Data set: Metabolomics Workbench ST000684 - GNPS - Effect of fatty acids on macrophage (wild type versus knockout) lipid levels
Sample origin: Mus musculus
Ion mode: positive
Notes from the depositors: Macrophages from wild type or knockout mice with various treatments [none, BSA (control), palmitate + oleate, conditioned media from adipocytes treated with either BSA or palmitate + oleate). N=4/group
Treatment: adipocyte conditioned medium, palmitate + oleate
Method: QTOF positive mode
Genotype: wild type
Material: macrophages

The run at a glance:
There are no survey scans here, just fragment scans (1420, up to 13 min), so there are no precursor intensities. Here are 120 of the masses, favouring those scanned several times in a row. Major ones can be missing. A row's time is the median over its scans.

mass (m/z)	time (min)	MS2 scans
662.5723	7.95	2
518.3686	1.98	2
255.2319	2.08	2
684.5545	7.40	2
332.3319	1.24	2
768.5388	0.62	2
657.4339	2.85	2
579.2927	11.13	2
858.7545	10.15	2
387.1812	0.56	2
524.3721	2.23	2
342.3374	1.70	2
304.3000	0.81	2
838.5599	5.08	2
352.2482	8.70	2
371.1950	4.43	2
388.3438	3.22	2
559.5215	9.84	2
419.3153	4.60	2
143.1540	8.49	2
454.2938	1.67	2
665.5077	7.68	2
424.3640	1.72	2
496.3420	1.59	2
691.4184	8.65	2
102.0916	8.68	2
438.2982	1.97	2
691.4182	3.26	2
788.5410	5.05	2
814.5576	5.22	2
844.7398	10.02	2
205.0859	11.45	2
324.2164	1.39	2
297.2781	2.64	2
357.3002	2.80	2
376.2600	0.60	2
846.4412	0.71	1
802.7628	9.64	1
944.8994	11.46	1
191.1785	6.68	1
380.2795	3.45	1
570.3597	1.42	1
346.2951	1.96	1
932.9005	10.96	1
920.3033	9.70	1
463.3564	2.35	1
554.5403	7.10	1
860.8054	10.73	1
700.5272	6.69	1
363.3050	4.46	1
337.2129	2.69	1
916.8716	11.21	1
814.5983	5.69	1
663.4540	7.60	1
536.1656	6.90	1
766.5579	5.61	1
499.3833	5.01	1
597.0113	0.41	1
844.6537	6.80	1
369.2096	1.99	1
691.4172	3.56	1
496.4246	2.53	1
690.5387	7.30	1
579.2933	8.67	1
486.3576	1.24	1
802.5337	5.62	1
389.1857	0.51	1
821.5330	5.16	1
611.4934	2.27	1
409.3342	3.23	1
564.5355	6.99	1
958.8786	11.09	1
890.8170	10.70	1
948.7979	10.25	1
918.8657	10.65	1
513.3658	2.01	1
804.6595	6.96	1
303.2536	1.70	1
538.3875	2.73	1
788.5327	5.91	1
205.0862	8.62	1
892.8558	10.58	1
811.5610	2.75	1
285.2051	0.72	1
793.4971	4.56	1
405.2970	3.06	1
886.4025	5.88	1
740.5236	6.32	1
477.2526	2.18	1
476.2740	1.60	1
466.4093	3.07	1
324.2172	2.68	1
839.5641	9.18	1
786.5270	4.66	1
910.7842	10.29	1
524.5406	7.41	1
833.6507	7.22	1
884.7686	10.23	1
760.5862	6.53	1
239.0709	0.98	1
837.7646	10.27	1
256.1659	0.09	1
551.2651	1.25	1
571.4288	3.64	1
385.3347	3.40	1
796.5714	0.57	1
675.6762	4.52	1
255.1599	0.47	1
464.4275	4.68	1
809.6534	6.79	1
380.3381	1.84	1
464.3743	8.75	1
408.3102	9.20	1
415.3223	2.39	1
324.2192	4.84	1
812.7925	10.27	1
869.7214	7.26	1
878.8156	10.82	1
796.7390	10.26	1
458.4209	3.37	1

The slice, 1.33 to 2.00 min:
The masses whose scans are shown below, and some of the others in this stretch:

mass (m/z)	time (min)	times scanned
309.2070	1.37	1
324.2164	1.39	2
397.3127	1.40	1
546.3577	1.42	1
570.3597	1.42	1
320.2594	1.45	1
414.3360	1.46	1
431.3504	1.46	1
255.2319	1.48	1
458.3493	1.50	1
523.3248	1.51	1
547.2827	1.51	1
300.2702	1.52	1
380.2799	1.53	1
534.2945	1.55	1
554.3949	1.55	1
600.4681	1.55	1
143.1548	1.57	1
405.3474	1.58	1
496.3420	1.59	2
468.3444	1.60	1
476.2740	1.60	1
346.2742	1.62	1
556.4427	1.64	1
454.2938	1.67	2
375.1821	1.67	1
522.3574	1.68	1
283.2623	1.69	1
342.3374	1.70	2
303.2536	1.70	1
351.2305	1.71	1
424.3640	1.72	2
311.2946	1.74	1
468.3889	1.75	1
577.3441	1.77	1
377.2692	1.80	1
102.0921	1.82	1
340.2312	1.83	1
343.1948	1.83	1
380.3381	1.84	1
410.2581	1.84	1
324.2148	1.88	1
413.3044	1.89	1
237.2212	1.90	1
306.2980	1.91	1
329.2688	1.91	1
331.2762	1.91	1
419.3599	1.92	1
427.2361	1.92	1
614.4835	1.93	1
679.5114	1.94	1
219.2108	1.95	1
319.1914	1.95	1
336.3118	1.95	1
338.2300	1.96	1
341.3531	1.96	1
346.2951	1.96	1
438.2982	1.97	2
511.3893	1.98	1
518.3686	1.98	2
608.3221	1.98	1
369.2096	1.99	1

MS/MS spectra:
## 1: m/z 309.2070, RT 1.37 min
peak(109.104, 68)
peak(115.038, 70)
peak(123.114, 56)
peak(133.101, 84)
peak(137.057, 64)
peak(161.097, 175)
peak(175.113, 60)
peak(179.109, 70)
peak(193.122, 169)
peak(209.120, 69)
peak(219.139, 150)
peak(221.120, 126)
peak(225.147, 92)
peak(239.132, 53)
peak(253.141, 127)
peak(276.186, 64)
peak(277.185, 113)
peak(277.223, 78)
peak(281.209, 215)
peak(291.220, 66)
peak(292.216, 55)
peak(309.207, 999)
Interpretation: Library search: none. No confident formula. By mass alone: 133.101 C10H13+, 115.038 C5H7O3+.

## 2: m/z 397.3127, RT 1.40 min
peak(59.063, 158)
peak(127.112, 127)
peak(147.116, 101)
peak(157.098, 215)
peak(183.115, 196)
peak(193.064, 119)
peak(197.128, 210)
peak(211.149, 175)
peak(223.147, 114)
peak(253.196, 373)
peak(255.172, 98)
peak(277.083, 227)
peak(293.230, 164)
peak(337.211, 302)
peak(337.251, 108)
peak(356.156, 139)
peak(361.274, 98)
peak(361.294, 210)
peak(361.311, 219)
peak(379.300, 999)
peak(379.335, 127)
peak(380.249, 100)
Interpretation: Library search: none. No confident formula.

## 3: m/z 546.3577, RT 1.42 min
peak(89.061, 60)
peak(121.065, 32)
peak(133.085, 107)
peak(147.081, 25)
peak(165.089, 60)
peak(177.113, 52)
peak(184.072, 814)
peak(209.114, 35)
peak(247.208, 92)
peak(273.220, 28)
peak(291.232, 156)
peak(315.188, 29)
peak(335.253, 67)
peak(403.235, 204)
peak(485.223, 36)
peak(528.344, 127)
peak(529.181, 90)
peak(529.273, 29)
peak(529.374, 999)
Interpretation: Ion formula C28H53NO7P+; adduct and structure open. Class: Glycerophospholipids. This scan alone may not settle the call.
Annotated peaks: 528.344 = C28H51NO6P+; 291.232 = C19H31O2+; 184.072 = C5H15NO4P+

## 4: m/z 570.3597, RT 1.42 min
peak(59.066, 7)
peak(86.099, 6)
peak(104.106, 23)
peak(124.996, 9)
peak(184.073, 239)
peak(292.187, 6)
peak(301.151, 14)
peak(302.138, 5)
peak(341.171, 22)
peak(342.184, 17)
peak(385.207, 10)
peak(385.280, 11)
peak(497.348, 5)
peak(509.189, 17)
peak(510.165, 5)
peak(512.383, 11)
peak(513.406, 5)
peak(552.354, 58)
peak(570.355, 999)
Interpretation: Ion formula C30H53NO7P+; adduct and structure open.
Annotated peaks: 570.355 = C30H53NO7P+ (precursor); 342.184 = C17H29NO4P+; 341.171 = C14H30O7P+; 184.073 = C5H15NO4P+

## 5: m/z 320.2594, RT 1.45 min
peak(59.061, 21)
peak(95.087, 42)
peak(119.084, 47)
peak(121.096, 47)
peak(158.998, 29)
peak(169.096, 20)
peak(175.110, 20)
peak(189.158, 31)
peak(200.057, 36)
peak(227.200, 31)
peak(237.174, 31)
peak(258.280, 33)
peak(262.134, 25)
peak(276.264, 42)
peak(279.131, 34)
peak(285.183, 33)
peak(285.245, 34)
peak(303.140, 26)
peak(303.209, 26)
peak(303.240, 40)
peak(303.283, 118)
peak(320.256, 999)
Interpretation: Tentative composition C20H34NO2+.

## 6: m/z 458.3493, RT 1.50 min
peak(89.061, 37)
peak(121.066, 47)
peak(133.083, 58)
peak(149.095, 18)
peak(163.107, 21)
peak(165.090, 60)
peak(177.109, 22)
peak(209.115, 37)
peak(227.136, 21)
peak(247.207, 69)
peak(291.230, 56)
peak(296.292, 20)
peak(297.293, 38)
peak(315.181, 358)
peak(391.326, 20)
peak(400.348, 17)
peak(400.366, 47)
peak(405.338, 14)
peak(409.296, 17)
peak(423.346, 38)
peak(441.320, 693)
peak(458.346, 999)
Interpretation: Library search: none. No confident formula. By mass alone: 89.061 C4H9O2+.

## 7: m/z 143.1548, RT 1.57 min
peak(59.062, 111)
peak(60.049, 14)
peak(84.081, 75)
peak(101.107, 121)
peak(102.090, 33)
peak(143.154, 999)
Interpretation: Likely formula C8H18N2 ([M+H]+, ion C8H19N2+).
Annotated peaks: 143.154 = C8H19N2+ (precursor); 101.107 = C5H13N2+; 84.081 = C5H10N+
Ranked candidates for C8H18N2 [M+H]+: N,N'-di(propan-2-yl)ethene-1,2-diamine, CC(C)NC=CNC(C)C: 0.06; N,N'-di(propan-2-yl)ethanimidamide, CC(=NC(C)C)NC(C)C: 0.06; other: 0.88

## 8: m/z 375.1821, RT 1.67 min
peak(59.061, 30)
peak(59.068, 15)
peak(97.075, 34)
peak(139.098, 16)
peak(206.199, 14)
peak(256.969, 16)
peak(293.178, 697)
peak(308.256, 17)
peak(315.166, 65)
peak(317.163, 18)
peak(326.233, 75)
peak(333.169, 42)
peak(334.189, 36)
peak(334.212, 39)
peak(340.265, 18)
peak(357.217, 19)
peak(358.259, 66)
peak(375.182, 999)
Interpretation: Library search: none. Ranked ion formulas (unconfirmed): C22H23N4O2+ 0.20.

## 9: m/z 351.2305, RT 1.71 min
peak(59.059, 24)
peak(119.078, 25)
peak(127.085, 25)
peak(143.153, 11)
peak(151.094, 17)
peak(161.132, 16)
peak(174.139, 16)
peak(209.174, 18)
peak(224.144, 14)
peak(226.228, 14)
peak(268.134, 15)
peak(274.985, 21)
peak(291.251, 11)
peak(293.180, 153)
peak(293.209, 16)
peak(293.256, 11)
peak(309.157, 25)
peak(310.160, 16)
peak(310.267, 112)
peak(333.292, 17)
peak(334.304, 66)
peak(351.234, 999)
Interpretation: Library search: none. No confident formula. By mass alone: 161.132 C12H17+, 143.153 C8H19N2+.

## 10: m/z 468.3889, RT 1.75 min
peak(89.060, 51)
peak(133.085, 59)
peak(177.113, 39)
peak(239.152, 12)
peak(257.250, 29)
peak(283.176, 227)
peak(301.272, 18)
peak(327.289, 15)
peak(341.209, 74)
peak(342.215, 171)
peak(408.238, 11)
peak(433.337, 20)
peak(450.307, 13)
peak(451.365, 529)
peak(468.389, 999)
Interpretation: Likely formula C24H50O7 ([M+NH4]+, ion C24H54NO7+). Class: Organooxygen compounds.
Annotated peaks: 468.389 = C24H54NO7+ (precursor); 451.365 = C24H51O7+; 283.176 = C12H27O7+
Ranked candidates for C24H50O7 [M+NH4]+: Hexaethylene glycol monododecyl ether, CCCCCCCCCCCCOCCOCCOCCOCCOCCOCCO: 0.33; CCCCCCCCCCC(C)OCCOCCOCCOCCOCCOCCO (in silico): 0.04; CCCCCCCC(CCCC)OCCOCCOCCOCCOCCOCCO: 0.03; other: 0.60

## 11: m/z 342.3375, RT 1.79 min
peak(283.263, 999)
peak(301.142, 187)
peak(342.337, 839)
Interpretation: Tentatively hexadecanoylcholine, CCCCCCCCCCCCCCCC(=O)OCC[N+](C)(C)C or a related isomer (C21H44NO2, [M]+).
Annotated peaks: 342.337 = C21H44NO2+ (precursor); 283.263 = C18H35O2+

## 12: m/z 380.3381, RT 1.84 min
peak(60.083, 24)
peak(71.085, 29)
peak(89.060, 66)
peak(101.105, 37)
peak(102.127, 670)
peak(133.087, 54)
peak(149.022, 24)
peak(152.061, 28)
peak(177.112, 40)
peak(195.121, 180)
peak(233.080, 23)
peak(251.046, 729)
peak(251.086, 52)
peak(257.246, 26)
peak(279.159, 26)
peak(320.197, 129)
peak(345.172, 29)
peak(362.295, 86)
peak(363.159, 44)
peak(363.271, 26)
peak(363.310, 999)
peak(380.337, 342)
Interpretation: Ion formula C20H46NO5+; adduct and structure open.
Annotated peaks: 380.337 = C20H46NO5+ (precursor); 363.310 = C20H43O5+

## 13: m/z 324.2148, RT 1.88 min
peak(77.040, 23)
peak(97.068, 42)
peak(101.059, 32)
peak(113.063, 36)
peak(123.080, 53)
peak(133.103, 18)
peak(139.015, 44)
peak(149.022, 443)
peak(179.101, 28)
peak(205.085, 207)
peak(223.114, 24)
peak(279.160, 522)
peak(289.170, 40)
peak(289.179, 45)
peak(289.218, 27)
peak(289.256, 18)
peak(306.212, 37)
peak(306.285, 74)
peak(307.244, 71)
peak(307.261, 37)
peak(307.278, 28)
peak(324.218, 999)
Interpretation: Tentative composition C18H30NO4+. This scan alone may not settle the call.
Annotated peaks: 324.218 = C18H30NO4+ (precursor); 289.179 = C18H25O3+; 279.160 = C16H23O4+; 149.022 = C8H5O3+; 123.080 = C8H11O+; 101.059 = C5H9O2+

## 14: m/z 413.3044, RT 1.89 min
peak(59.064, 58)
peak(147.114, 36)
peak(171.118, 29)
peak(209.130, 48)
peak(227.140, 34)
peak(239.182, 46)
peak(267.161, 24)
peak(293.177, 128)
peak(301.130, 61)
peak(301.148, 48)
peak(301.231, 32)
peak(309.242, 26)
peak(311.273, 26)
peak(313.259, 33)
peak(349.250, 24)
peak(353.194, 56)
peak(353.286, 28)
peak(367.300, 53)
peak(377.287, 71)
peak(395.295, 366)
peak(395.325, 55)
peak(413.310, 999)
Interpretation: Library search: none. No confident formula. Neutral losses: H2O to 395.295, CH2O2 to 367.300.

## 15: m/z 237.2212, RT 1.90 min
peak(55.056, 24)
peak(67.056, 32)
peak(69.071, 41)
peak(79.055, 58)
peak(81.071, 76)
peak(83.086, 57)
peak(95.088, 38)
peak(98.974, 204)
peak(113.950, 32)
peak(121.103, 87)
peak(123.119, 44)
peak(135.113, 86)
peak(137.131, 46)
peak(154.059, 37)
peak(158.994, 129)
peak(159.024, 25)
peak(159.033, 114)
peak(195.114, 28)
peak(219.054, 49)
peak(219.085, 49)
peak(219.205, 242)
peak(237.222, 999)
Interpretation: Tentative composition C16H29O+. Possibly formed in the source.

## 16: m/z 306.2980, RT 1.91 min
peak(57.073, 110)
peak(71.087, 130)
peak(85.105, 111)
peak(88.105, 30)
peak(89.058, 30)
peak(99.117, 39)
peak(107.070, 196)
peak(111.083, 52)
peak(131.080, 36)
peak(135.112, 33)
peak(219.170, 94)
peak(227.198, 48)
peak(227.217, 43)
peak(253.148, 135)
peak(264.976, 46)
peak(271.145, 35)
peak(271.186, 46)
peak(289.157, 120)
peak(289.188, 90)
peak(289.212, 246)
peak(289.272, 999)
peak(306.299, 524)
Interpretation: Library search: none. No confident formula. Neutral losses: NH3 to 289.272. By mass alone: 107.070 C4H11O3+.

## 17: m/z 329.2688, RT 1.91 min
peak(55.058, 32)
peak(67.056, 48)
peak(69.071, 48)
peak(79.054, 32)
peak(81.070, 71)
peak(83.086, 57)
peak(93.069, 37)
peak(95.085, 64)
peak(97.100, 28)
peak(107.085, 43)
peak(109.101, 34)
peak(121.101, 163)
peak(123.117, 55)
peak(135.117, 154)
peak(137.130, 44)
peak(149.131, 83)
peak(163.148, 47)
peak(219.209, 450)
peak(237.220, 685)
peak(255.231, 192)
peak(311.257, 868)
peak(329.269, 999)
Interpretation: Ion formula C19H37O4+; adduct and structure open.
Annotated peaks: 329.269 = C19H37O4+ (precursor); 311.257 = C19H35O3+; 255.231 = C16H31O2+; 237.220 = C16H29O+; 219.209 = C16H27+; 163.148 = C12H19+; 149.131 = C11H17+; 135.117 = C10H15+; 123.117 = C9H15+; 121.101 = C9H13+; 107.085 = C8H11+; 95.085 = C7H11+; 83.086 = C6H11+; 81.070 = C6H9+

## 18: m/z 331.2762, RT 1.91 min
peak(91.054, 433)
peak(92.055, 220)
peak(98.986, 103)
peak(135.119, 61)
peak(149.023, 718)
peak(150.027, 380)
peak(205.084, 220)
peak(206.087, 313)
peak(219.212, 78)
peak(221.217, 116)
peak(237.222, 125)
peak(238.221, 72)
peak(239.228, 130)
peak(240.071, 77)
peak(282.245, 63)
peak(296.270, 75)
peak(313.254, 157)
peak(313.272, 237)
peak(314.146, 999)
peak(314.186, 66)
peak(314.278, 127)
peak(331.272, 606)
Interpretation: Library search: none. No confident formula. By mass alone: 91.054 C7H7+.

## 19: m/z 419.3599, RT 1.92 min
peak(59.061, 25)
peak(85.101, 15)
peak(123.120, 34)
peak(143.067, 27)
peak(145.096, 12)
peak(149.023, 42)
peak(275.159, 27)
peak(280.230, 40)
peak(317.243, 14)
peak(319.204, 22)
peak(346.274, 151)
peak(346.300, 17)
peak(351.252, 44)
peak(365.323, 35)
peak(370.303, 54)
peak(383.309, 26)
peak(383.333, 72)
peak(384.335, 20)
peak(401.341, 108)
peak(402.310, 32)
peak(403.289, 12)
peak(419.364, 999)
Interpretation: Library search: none. No confident formula. By mass alone: 145.096 C6H13N2O2+, 85.101 C6H13+, 59.061 C2H7N2+.

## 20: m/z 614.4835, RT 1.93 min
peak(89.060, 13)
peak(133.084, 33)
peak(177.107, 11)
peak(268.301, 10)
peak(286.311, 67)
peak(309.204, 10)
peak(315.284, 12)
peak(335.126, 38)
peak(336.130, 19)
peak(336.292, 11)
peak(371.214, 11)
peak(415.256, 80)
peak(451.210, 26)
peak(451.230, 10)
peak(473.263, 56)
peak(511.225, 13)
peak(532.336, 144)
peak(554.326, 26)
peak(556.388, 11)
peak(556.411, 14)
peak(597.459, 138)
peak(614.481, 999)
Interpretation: Ion formula C31H68NO10+; adduct and structure open.

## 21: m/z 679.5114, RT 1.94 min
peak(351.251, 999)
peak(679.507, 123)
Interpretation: Likely the lipid MG 16:1 (C19H36O4, [2M+Na]+). This ion alone may not settle the call.
Annotated peaks: 679.507 = C38H72NaO8+ (precursor); 351.251 = C19H36NaO4+

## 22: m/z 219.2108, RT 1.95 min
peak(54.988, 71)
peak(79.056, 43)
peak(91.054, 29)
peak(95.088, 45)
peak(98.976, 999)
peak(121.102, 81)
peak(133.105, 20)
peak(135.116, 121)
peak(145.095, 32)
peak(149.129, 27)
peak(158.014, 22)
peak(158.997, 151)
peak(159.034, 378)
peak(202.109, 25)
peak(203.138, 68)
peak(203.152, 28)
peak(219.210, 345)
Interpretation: Ion formula C16H27+; adduct and structure open. This ion alone may not settle the call. Some main peaks are unassigned, so the spectrum may be mixed.

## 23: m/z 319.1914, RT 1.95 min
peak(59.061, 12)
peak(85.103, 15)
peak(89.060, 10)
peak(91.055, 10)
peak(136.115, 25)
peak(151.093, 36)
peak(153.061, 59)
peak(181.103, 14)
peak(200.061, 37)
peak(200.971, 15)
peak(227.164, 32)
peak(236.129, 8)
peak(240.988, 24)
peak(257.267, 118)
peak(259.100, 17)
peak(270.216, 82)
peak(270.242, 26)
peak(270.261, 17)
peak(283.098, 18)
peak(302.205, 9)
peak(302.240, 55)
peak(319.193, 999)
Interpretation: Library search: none. No confident formula. By mass alone: 89.060 C4H9O2+, 59.061 C2H7N2+.

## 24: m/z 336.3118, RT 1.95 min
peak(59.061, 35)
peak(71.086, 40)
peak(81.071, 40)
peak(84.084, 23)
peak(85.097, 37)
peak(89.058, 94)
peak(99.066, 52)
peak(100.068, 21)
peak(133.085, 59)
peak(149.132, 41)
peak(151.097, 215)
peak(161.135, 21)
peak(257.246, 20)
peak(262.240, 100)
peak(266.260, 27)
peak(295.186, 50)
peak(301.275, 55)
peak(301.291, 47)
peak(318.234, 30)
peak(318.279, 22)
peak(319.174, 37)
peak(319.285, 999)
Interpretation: Tentatively Triethylene Glycol Monododecyl Ether, CCCCCCCCCCCCOCCOCCOCCO or a related isomer (C18H38O4, [M+NH4]+).
Annotated peaks: 319.285 = C18H39O4+; 301.275 = C18H37O3+; 151.097 = C6H15O4+; 149.132 = C11H17+; 81.071 = C6H9+

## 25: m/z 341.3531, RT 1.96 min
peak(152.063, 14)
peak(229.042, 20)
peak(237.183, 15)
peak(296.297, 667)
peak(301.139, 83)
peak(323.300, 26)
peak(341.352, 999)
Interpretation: Tentative composition C21H45N2O+. This scan alone may not settle the call.

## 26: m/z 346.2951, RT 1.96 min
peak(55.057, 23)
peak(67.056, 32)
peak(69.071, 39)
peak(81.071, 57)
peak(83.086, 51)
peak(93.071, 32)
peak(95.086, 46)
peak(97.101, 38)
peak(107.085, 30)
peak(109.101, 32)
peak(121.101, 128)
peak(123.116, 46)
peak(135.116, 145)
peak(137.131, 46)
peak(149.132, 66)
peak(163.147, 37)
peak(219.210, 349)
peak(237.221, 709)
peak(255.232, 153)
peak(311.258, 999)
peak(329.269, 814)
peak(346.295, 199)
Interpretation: Elutes with scan 21, and the two masses fit one molecule, C19H36O4, as [2M+Na]+ there and [M+NH4]+ here. That would make the ion C19H40NO4+.
Annotated peaks: 346.295 = C19H40NO4+ (precursor); 329.269 = C19H37O4+; 311.258 = C19H35O3+; 255.232 = C16H31O2+; 237.221 = C16H29O+; 219.210 = C16H27+; 149.132 = C11H17+; 135.116 = C10H15+; 123.116 = C9H15+; 121.101 = C9H13+; 95.086 = C7H11+; 83.086 = C6H11+

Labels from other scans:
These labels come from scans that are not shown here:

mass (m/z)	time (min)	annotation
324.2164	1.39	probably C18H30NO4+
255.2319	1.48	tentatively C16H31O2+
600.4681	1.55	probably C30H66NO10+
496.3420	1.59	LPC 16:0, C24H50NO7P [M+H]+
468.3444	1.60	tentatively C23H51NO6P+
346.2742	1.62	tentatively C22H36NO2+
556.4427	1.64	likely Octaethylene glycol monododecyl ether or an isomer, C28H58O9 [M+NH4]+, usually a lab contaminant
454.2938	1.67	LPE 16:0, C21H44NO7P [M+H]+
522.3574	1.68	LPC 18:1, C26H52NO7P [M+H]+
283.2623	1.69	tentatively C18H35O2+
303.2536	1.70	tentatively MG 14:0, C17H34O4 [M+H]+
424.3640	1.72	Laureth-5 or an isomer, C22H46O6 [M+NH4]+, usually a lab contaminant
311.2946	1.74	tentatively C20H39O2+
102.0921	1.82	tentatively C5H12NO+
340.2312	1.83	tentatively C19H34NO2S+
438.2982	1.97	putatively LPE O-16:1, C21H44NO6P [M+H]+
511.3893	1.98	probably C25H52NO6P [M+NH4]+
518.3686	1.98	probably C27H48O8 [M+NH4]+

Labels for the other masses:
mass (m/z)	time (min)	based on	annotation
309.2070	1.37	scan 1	not assigned
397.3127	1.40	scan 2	not assigned
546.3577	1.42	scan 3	probably C28H53NO7P+
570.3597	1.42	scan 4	C30H53NO7P+
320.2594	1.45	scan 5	tentatively C20H34NO2+
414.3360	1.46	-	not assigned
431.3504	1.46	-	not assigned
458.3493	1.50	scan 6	not assigned
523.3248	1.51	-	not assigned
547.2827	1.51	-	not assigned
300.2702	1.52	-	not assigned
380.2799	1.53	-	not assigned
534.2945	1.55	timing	probably [M+K]+ of the molecule that gives 496.3420 (LPC 16:0)
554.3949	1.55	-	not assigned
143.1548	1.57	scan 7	probably C8H18N2 [M+H]+
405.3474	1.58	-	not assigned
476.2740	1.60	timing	probably [M+Na]+ of the molecule that gives 454.2938 (LPE 16:0)
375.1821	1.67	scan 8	not assigned
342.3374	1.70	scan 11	tentatively hexadecanoylcholine or an isomer, C21H44NO2 [M]+
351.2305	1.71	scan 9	not assigned
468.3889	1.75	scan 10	probably C24H50O7 [M+NH4]+, in a PEG-type series, so probably a contaminant
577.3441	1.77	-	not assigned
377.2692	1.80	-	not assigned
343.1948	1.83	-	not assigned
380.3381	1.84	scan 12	C20H46NO5+, in a PEG-type series, so probably a contaminant
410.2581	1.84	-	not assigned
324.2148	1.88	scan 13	tentatively C18H30NO4+
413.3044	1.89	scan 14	not assigned
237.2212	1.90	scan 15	tentatively C16H29O+
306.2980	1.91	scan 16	not assigned
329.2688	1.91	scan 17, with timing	probably [M+H]+ of the molecule that gives 679.5114 (likely MG 16:1)
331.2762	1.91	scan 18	not assigned
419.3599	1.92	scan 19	not assigned
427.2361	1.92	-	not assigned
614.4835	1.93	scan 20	probably C31H68NO10+
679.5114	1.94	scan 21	likely MG 16:1, C19H36O4 [2M+Na]+
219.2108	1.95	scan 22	probably C16H27+ (the spectrum may be mixed)
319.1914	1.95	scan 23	not assigned
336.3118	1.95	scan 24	tentatively Triethylene Glycol Monododecyl Ether or an isomer, C18H38O4 [M+NH4]+, usually a lab contaminant
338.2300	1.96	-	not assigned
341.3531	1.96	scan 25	tentatively C21H45N2O+
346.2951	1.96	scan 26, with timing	probably [M+NH4]+ of the molecule that gives 679.5114 (likely MG 16:1)
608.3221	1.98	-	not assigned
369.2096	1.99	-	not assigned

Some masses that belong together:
- At 1.59 min, 2 masses probably come from one molecule, LPC 16:0 (C24H50NO7P): 496.3420 [M+H]+ and 534.2945 [M+K]+.
- At 1.67 min, 2 masses probably come from one molecule, LPE 16:0 (C21H44NO7P): 454.2938 [M+H]+ and 476.2740 [M+Na]+.
- At 1.94 min, 3 masses probably come from one molecule, likely MG 16:1 (C19H36O4): 679.5114 [2M+Na]+, 329.2688 [M+H]+ and 346.2951 [M+NH4]+.